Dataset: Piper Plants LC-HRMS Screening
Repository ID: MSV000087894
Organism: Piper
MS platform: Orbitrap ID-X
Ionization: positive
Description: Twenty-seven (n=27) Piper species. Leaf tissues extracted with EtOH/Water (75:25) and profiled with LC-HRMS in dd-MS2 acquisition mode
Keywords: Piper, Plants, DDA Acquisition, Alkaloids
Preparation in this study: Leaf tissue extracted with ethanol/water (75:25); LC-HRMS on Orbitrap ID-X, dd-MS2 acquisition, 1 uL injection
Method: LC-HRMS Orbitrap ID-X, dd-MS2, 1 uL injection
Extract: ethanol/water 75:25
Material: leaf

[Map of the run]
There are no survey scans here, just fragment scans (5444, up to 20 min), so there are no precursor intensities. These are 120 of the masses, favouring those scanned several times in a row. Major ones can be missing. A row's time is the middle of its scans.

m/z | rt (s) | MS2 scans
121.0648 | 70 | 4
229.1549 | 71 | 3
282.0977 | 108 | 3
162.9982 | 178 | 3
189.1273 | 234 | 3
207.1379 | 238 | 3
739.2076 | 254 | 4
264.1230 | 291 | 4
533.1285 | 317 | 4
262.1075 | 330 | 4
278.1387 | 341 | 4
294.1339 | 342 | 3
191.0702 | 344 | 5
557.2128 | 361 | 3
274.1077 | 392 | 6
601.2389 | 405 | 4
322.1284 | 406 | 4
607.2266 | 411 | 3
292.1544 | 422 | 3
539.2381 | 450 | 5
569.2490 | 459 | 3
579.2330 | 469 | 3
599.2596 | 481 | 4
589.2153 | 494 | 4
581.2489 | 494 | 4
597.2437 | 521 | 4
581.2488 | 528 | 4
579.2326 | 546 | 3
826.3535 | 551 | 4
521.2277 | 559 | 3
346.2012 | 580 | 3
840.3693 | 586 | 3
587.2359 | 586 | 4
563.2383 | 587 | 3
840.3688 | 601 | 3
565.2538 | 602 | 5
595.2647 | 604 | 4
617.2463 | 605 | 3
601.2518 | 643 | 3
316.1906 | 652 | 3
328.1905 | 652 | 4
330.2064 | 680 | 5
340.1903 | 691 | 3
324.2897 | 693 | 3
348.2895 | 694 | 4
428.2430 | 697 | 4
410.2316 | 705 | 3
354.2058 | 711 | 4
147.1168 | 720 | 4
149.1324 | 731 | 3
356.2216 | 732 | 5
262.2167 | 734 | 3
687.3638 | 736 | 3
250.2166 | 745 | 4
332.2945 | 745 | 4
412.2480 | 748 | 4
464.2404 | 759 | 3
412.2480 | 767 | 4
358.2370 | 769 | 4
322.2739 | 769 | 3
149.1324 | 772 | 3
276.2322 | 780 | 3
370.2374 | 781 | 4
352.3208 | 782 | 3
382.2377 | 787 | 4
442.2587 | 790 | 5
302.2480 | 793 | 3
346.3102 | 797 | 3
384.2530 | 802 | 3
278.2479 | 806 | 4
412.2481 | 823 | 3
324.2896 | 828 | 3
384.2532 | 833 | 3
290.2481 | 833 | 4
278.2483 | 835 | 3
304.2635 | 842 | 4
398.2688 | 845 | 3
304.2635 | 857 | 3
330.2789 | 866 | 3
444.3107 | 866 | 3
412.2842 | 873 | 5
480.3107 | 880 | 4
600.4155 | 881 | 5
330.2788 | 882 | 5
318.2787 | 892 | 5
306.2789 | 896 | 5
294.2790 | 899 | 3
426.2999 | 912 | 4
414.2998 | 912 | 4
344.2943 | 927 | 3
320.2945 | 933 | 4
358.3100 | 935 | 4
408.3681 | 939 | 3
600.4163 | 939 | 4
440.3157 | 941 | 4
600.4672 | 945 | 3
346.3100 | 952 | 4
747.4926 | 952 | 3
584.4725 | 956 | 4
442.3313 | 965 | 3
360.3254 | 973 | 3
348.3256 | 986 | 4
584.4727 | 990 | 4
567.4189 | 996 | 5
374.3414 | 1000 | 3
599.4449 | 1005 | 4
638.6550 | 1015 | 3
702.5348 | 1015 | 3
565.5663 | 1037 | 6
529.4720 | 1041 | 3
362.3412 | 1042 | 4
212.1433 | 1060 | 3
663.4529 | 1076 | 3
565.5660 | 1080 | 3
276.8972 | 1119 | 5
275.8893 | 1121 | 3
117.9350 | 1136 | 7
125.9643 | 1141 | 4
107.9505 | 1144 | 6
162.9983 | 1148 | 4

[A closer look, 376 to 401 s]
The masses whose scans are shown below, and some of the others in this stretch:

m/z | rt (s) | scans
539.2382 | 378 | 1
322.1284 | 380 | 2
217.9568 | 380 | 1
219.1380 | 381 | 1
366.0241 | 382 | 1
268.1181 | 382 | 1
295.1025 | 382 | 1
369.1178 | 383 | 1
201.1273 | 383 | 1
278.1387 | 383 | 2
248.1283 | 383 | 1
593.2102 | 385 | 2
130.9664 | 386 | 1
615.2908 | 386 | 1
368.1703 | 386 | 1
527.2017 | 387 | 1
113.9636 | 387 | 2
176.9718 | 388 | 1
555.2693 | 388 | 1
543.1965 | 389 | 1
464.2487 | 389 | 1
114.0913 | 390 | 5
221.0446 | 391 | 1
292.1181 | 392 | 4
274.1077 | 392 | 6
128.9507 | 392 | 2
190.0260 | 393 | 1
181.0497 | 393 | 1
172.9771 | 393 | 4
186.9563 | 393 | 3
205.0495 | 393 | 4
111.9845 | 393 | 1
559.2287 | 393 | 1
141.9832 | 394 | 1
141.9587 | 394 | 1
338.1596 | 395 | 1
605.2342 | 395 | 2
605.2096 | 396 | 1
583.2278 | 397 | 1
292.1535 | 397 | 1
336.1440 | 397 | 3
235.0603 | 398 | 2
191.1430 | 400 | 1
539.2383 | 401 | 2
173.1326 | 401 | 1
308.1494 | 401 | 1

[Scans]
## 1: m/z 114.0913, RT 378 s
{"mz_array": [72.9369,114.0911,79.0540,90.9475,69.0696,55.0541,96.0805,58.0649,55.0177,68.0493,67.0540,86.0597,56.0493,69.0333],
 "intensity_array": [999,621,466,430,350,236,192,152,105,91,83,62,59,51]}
Likely formula C6H11NO ([M+H]+, ion C6H12NO+).
Peaks: 114.0911 = C6H12NO+ precursor; 96.0805 = C6H10N+ (H2O lost); 86.0597 = C4H8NO+ (C2H4 lost); 79.0540 = C6H7+ (H2O + NH3 lost); 69.0696 = C5H9+ (CH3NO lost); 69.0333 = C4H5O+ (C2H7N lost); 68.0493 = C4H6N+ (C2H6O lost); 67.0540 = C5H7+ (CH5NO lost); 58.0649 = C3H8N+ (C3H4O lost); 56.0493 = C3H6N+ (C3H6O lost); 55.0541 = C4H7+ (C2H5NO lost); 55.0177 = C3H3O+ (C3H9N lost)
Possible structures (probability): 12% Caprolactam, OC1=NCCCCC1 as [M+H]+; 4% Aminocaproic acid, NCCCCCC(=O)O as [M+H-H2O]+; 4% Leucine, CC(C)CC(N)C(=O)O as [M+H-H2O]+; 3% 3-iminohexan-2-one, CCCC(=N)C(C)=O as [M+H]+; 77% other

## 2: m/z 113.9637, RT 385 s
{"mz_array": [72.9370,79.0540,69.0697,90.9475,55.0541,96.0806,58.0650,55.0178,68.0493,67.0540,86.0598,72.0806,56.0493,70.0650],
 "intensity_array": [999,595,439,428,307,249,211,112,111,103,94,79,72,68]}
No formula scored well. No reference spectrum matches.

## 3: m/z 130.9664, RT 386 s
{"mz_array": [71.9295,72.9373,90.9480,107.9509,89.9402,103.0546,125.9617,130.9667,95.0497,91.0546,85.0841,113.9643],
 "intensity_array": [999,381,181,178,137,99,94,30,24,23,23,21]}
Likely inorganic or metal-containing ion.

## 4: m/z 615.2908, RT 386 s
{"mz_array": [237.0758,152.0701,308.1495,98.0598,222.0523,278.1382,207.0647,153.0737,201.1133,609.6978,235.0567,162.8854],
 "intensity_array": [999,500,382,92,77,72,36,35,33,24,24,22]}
Likely formula C16H21NO5 ([2M+H]+, ion C32H43N2O10+). Likely class: Cinnamic acids and derivatives. This ion alone may not settle the call.
Peaks: 308.1495 = C16H22NO5+; 278.1382 = C15H20NO4+; 237.0758 = C12H13O5+; 152.0701 = C8H10NO2+; 98.0598 = C5H8NO+

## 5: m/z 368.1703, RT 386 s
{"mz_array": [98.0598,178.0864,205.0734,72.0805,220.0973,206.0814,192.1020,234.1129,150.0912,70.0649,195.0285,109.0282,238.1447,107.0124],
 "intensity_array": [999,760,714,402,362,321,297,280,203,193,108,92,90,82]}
Tentative composition C18H26NO7+.
Peaks: 234.1129 = C13H16NO3+; 220.0973 = C12H14NO3+; 206.0814 = C11H12NO3+; 205.0734 = C11H11NO3+•; 195.0285 = C9H7O5+; 192.1020 = C11H14NO2+; 178.0864 = C10H12NO2+; 150.0912 = C9H12NO+; 109.0282 = C6H5O2+; 98.0598 = C5H8NO+; 72.0805 = C4H10N+; 70.0649 = C4H8N+

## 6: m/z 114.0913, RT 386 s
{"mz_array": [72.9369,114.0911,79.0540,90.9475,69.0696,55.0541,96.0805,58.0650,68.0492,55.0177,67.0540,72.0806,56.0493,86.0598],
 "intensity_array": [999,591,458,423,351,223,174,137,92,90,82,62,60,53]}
Likely formula C6H11NO ([M+H]+, ion C6H12NO+).

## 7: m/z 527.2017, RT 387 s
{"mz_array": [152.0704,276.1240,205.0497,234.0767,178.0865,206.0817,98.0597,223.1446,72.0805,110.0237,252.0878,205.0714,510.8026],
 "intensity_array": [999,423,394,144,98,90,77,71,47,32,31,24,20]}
Fragments with one fitting formula: 152.0704 C8H10NO2+, 98.0597 C5H8NO+. No formula scored well. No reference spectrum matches.

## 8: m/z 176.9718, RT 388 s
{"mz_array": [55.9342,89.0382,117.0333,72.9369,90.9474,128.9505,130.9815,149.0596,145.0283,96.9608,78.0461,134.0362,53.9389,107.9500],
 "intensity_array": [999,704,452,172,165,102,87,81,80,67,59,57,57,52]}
Likely inorganic or metal-containing ion.

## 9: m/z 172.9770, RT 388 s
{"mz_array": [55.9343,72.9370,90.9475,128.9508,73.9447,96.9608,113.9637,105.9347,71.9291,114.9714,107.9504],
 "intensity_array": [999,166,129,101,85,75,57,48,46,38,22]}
Likely inorganic or metal-containing ion.

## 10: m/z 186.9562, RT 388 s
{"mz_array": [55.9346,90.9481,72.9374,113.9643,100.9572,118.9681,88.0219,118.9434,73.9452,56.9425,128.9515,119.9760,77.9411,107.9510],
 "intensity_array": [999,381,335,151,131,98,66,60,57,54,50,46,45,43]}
Likely inorganic or metal-containing ion.

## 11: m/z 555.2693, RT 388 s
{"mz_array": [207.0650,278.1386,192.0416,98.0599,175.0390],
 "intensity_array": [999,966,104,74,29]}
Likely formula C15H19NO4 ([2M+H]+, ion C30H39N2O8+). Likely class: Cinnamic acids and derivatives. This ion alone may not settle the call.
Peaks: 278.1386 = C15H20NO4+; 207.0650 = C11H11O4+; 192.0416 = C10H8O4+•; 98.0599 = C5H8NO+

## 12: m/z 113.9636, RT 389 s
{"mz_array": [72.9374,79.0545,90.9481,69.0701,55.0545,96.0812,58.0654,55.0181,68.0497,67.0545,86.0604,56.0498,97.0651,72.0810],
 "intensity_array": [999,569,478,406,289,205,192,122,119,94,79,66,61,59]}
Probably not a sample metabolite as such: iron adduct ion, FeC2H4NO+. This scan alone may not settle the call.

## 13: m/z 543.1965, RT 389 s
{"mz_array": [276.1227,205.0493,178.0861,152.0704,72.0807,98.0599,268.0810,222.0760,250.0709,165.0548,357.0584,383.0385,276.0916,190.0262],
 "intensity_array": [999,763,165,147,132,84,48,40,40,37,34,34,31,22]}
Fragments with one fitting formula: 152.0704 C8H10NO2+, 98.0599 C5H8NO+, 72.0807 C4H10N+. Formula candidates: C27H31N2O10+ 0.19. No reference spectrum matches.

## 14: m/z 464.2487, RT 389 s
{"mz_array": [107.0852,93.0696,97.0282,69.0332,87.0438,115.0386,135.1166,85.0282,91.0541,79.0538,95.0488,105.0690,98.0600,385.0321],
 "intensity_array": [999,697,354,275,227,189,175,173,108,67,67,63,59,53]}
Composition C21H38NO10+; not identified further. Likely class: Prenol lipids.
Peaks: 135.1166 = C10H15+; 115.0386 = C5H7O3+; 107.0852 = C8H11+; 105.0690 = C8H9+; 97.0282 = C5H5O2+; 95.0488 = C6H7O+; 93.0696 = C7H9+; 91.0541 = C7H7+; 87.0438 = C4H7O2+; 85.0282 = C4H5O2+; 79.0538 = C6H7+; 69.0332 = C4H5O+

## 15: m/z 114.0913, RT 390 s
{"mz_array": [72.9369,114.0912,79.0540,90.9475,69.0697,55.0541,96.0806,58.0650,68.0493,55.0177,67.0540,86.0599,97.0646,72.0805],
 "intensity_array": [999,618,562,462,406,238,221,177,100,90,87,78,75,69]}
Likely formula C6H11NO ([M+H]+, ion C6H12NO+).
Peaks: 114.0912 = C6H12NO+ precursor; 97.0646 = C6H9O+ (NH3 lost); 96.0806 = C6H10N+ (H2O lost); 86.0599 = C4H8NO+ (C2H4 lost); 79.0540 = C6H7+ (H2O + NH3 lost); 72.0805 = C4H10N+ (C2H2O lost); 69.0697 = C5H9+ (CH3NO lost); 68.0493 = C4H6N+ (C2H6O lost); 67.0540 = C5H7+ (CH5NO lost); 58.0650 = C3H8N+ (C3H4O lost); 55.0541 = C4H7+ (C2H5NO lost); 55.0177 = C3H3O+ (C3H9N lost)
Possible structures (probability): 12% Caprolactam, OC1=NCCCCC1 as [M+H]+; 4% Aminocaproic acid, NCCCCCC(=O)O as [M+H-H2O]+; 4% Leucine, CC(C)CC(N)C(=O)O as [M+H-H2O]+; 3% 3-iminohexan-2-one, CCCC(=N)C(C)=O as [M+H]+; 77% other

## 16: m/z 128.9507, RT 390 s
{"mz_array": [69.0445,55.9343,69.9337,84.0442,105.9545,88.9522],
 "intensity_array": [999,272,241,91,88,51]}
Tentative composition C2H3Cl2O2+. This spectrum alone may not be enough to confirm it. Some main peaks are unassigned, so the spectrum may be mixed.

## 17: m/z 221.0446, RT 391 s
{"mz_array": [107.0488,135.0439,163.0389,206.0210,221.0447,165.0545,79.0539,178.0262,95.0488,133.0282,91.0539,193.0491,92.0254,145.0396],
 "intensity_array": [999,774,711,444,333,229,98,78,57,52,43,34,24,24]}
Composition C11H9O5+; not identified further.
Peaks: 221.0447 = C11H9O5+ precursor; 206.0210 = C10H6O5+•; 165.0545 = C9H9O3+ (C2O2 lost); 163.0389 = C9H7O3+ (C2H2O2 lost); 135.0439 = C8H7O2+ (C3H2O3 lost); 133.0282 = C8H5O2+ (C3H4O3 lost); 107.0488 = C7H7O+; 91.0539 = C7H7+

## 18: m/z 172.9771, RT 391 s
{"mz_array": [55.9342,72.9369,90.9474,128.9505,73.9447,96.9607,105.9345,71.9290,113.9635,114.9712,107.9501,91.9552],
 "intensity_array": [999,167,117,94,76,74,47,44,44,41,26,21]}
Likely inorganic or metal-containing ion.

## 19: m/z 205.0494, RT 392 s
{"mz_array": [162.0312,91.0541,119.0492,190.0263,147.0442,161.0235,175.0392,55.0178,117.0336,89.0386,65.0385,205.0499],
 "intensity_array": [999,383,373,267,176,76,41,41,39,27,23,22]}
Composition C11H9O4+; not identified further.
Peaks: 205.0499 = C11H9O4+ precursor; 190.0263 = C10H6O4+•; 175.0392 = C10H7O3+ (CH2O lost); 162.0312 = C9H6O3+•; 161.0235 = C9H5O3+ (C2H4O lost); 147.0442 = C9H7O2+ (C2H2O2 lost); 119.0492 = C8H7O+ (C3H2O3 lost); 91.0541 = C7H7+; 55.0178 = C3H3O+

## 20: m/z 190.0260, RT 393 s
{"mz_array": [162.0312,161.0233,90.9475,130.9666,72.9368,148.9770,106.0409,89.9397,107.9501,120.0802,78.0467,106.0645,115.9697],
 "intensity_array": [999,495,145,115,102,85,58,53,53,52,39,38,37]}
Neutral losses: CO to 162.0312. Formula candidates: C6H9NO4P+ 0.13. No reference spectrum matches.

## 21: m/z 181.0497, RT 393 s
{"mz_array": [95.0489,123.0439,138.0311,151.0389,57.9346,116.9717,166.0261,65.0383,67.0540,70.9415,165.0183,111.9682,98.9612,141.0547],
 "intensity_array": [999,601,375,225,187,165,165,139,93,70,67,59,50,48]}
Composition C9H9O4+; not identified further. Likely class: Benzodioxoles.
Peaks: 166.0261 = C8H6O4+•; 165.0183 = C8H5O4+ (CH4 lost); 151.0389 = C8H7O3+ (CH2O lost); 138.0311 = C7H6O3+•; 123.0439 = C7H7O2+ (C2H2O2 lost); 95.0489 = C6H7O+ (C3H2O3 lost); 67.0540 = C5H7+; 65.0383 = C5H5+

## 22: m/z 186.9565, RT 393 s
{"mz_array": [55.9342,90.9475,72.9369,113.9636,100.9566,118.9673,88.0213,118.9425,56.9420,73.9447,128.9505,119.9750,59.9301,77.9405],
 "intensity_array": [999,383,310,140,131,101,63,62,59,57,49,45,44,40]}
Likely inorganic or metal-containing ion.

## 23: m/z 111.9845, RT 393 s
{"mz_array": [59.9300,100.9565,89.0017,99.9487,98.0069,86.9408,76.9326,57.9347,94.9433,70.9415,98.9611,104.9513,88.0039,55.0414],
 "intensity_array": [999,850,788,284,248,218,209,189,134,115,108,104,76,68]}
Likely inorganic or metal-containing ion.

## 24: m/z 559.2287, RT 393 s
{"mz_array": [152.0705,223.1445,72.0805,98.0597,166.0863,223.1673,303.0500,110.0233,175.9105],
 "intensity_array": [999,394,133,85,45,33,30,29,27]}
Fragments with one fitting formula: 152.0705 C8H10NO2+, 98.0597 C5H8NO+, 72.0805 C4H10N+. Formula candidates: C28H35N2O10+ 0.43. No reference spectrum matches.

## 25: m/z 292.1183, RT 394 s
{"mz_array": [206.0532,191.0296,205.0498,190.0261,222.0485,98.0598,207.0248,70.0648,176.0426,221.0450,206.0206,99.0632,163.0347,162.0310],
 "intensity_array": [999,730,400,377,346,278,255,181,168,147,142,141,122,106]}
Tentative composition C15H18NO5+. Some main peaks are unassigned, so the spectrum may be mixed.

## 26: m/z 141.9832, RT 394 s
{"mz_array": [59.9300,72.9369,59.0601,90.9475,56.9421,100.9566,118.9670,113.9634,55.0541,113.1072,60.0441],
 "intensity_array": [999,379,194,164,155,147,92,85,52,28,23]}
Likely inorganic or metal-containing ion.

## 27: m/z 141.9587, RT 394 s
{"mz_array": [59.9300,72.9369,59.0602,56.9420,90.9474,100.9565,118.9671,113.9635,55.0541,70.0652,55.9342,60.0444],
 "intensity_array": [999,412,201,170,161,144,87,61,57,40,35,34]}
Likely inorganic or metal-containing ion.

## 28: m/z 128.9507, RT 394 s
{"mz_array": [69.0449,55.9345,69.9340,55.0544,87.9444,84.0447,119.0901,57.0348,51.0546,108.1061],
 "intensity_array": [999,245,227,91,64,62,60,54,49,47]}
Tentative composition C2H3Cl2O2+. This spectrum alone may not be enough to confirm it. Some main peaks are unassigned, so the spectrum may be mixed.

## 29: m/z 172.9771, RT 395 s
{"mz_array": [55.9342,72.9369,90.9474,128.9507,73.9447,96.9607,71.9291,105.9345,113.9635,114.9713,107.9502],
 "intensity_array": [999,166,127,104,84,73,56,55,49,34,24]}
Likely inorganic or metal-containing ion.

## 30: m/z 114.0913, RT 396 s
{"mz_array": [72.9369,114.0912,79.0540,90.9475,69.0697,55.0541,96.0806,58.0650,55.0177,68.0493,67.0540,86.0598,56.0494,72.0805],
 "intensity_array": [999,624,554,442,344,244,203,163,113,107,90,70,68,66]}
Likely formula C6H11NO ([M+H]+, ion C6H12NO+).
Peaks: 114.0912 = C6H12NO+ precursor; 96.0806 = C6H10N+ (H2O lost); 86.0598 = C4H8NO+ (C2H4 lost); 79.0540 = C6H7+ (H2O + NH3 lost); 72.0805 = C4H10N+ (C2H2O lost); 69.0697 = C5H9+ (CH3NO lost); 68.0493 = C4H6N+ (C2H6O lost); 67.0540 = C5H7+ (CH5NO lost); 58.0650 = C3H8N+ (C3H4O lost); 56.0494 = C3H6N+ (C3H6O lost); 55.0541 = C4H7+ (C2H5NO lost); 55.0177 = C3H3O+ (C3H9N lost)
Possible structures (probability): 12% Caprolactam, OC1=NCCCCC1 as [M+H]+; 4% Aminocaproic acid, NCCCCCC(=O)O as [M+H-H2O]+; 4% Leucine, CC(C)CC(N)C(=O)O as [M+H-H2O]+; 3% 3-iminohexan-2-one, CCCC(=N)C(C)=O as [M+H]+; 77% other

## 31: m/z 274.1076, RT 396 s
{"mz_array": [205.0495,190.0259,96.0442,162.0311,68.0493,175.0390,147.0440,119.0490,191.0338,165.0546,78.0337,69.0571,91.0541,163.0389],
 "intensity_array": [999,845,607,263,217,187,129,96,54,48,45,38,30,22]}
Composition C15H16NO4+; not identified further. Likely class: Benzodioxoles.
Peaks: 205.0495 = C11H9O4+ (C4H7N lost); 191.0338 = C10H7O4+ (C5H9N lost); 190.0259 = C10H6O4+•; 175.0390 = C10H7O3+ (C5H9NO lost); 165.0546 = C9H9O3+; 162.0311 = C9H6O3+•; 147.0440 = C9H7O2+; 119.0490 = C8H7O+; 96.0442 = C5H6NO+; 78.0337 = C5H4N+; 68.0493 = C4H6N+

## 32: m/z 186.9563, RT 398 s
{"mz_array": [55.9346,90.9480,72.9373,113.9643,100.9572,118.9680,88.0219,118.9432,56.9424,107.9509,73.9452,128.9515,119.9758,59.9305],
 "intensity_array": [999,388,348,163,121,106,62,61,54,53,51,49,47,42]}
Likely inorganic or metal-containing ion.

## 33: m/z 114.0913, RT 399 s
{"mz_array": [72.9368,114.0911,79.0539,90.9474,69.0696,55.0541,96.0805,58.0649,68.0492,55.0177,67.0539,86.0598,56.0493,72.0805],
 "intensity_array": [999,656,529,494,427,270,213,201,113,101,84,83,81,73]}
Likely formula C6H11NO ([M+H]+, ion C6H12NO+).
Peaks: 114.0911 = C6H12NO+ precursor; 96.0805 = C6H10N+ (H2O lost); 86.0598 = C4H8NO+ (C2H4 lost); 79.0539 = C6H7+ (H2O + NH3 lost); 72.0805 = C4H10N+ (C2H2O lost); 69.0696 = C5H9+ (CH3NO lost); 68.0492 = C4H6N+ (C2H6O lost); 67.0539 = C5H7+ (CH5NO lost); 58.0649 = C3H8N+ (C3H4O lost); 56.0493 = C3H6N+ (C3H6O lost); 55.0541 = C4H7+ (C2H5NO lost); 55.0177 = C3H3O+ (C3H9N lost)
Possible structures (probability): 12% Caprolactam, OC1=NCCCCC1 as [M+H]+; 4% Aminocaproic acid, NCCCCCC(=O)O as [M+H-H2O]+; 4% Leucine, CC(C)CC(N)C(=O)O as [M+H-H2O]+; 3% 3-iminohexan-2-one, CCCC(=N)C(C)=O as [M+H]+; 77% other

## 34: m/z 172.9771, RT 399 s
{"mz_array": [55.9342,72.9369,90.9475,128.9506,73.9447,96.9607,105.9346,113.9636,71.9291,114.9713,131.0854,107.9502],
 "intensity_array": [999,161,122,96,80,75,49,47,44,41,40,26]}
Likely inorganic or metal-containing ion.

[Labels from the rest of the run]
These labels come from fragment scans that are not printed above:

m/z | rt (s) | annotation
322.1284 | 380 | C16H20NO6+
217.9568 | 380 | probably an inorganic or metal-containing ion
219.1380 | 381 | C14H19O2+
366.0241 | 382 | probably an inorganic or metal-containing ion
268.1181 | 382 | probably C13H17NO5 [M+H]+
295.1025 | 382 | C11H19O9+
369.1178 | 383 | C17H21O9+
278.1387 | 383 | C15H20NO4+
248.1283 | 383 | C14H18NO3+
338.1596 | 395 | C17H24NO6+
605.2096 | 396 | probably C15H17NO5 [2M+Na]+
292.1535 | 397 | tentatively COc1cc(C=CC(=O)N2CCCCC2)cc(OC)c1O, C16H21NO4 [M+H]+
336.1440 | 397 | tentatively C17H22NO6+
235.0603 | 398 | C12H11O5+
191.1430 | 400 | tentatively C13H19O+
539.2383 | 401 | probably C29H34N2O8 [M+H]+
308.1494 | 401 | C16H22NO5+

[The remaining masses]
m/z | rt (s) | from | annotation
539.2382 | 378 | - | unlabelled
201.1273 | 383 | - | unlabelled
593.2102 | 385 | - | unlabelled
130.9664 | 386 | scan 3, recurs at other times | probably an inorganic or metal-containing ion (perhaps background, or a peak's tail)
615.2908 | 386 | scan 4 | probably C16H21NO5 [2M+H]+
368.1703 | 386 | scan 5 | tentatively C18H26NO7+
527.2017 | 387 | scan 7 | unlabelled
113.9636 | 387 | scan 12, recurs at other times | probably an iron adduct ion (perhaps background, or a peak's tail)
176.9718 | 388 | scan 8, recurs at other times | probably an inorganic or metal-containing ion (perhaps background, or a peak's tail)
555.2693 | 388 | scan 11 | probably C15H19NO4 [2M+H]+
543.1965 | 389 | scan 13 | unlabelled
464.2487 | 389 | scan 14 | C21H38NO10+
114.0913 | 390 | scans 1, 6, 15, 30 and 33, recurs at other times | probably C6H11NO [M+H]+ (perhaps background, or a peak's tail)
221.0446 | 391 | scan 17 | C11H9O5+
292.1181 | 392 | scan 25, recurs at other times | tentatively C15H18NO5+ (the spectrum may be mixed) (perhaps background, or a peak's tail)
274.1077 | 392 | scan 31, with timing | probably [M+H-H2O]+ of the molecule that gives 605.2096 (C15H17NO5)
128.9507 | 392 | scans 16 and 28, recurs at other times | tentatively C2H3Cl2O2+ (the spectrum may be mixed) (perhaps background, or a peak's tail)
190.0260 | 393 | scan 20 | unlabelled
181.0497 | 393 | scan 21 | C9H9O4+
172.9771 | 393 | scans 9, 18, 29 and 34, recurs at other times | probably an inorganic or metal-containing ion (perhaps background, or a peak's tail)
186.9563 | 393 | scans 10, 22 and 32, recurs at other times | probably an inorganic or metal-containing ion (perhaps background, or a peak's tail)
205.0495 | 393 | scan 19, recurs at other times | C11H9O4+ (perhaps background, or a peak's tail)
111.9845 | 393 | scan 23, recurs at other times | probably an inorganic or metal-containing ion (perhaps background, or a peak's tail)
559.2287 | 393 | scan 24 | unlabelled
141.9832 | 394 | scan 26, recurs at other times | probably an inorganic or metal-containing ion (perhaps background, or a peak's tail)
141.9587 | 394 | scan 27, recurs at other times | probably an inorganic or metal-containing ion (perhaps background, or a peak's tail)
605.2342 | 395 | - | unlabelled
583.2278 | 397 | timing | probably [2M+H]+ of the molecule that gives 605.2096 (C15H17NO5)
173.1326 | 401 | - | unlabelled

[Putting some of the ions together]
- At 396 s, 3 masses probably come from one molecule, C15H17NO5: 605.2096 [2M+Na]+, 274.1077 [M+H-H2O]+ and 583.2278 [2M+H]+.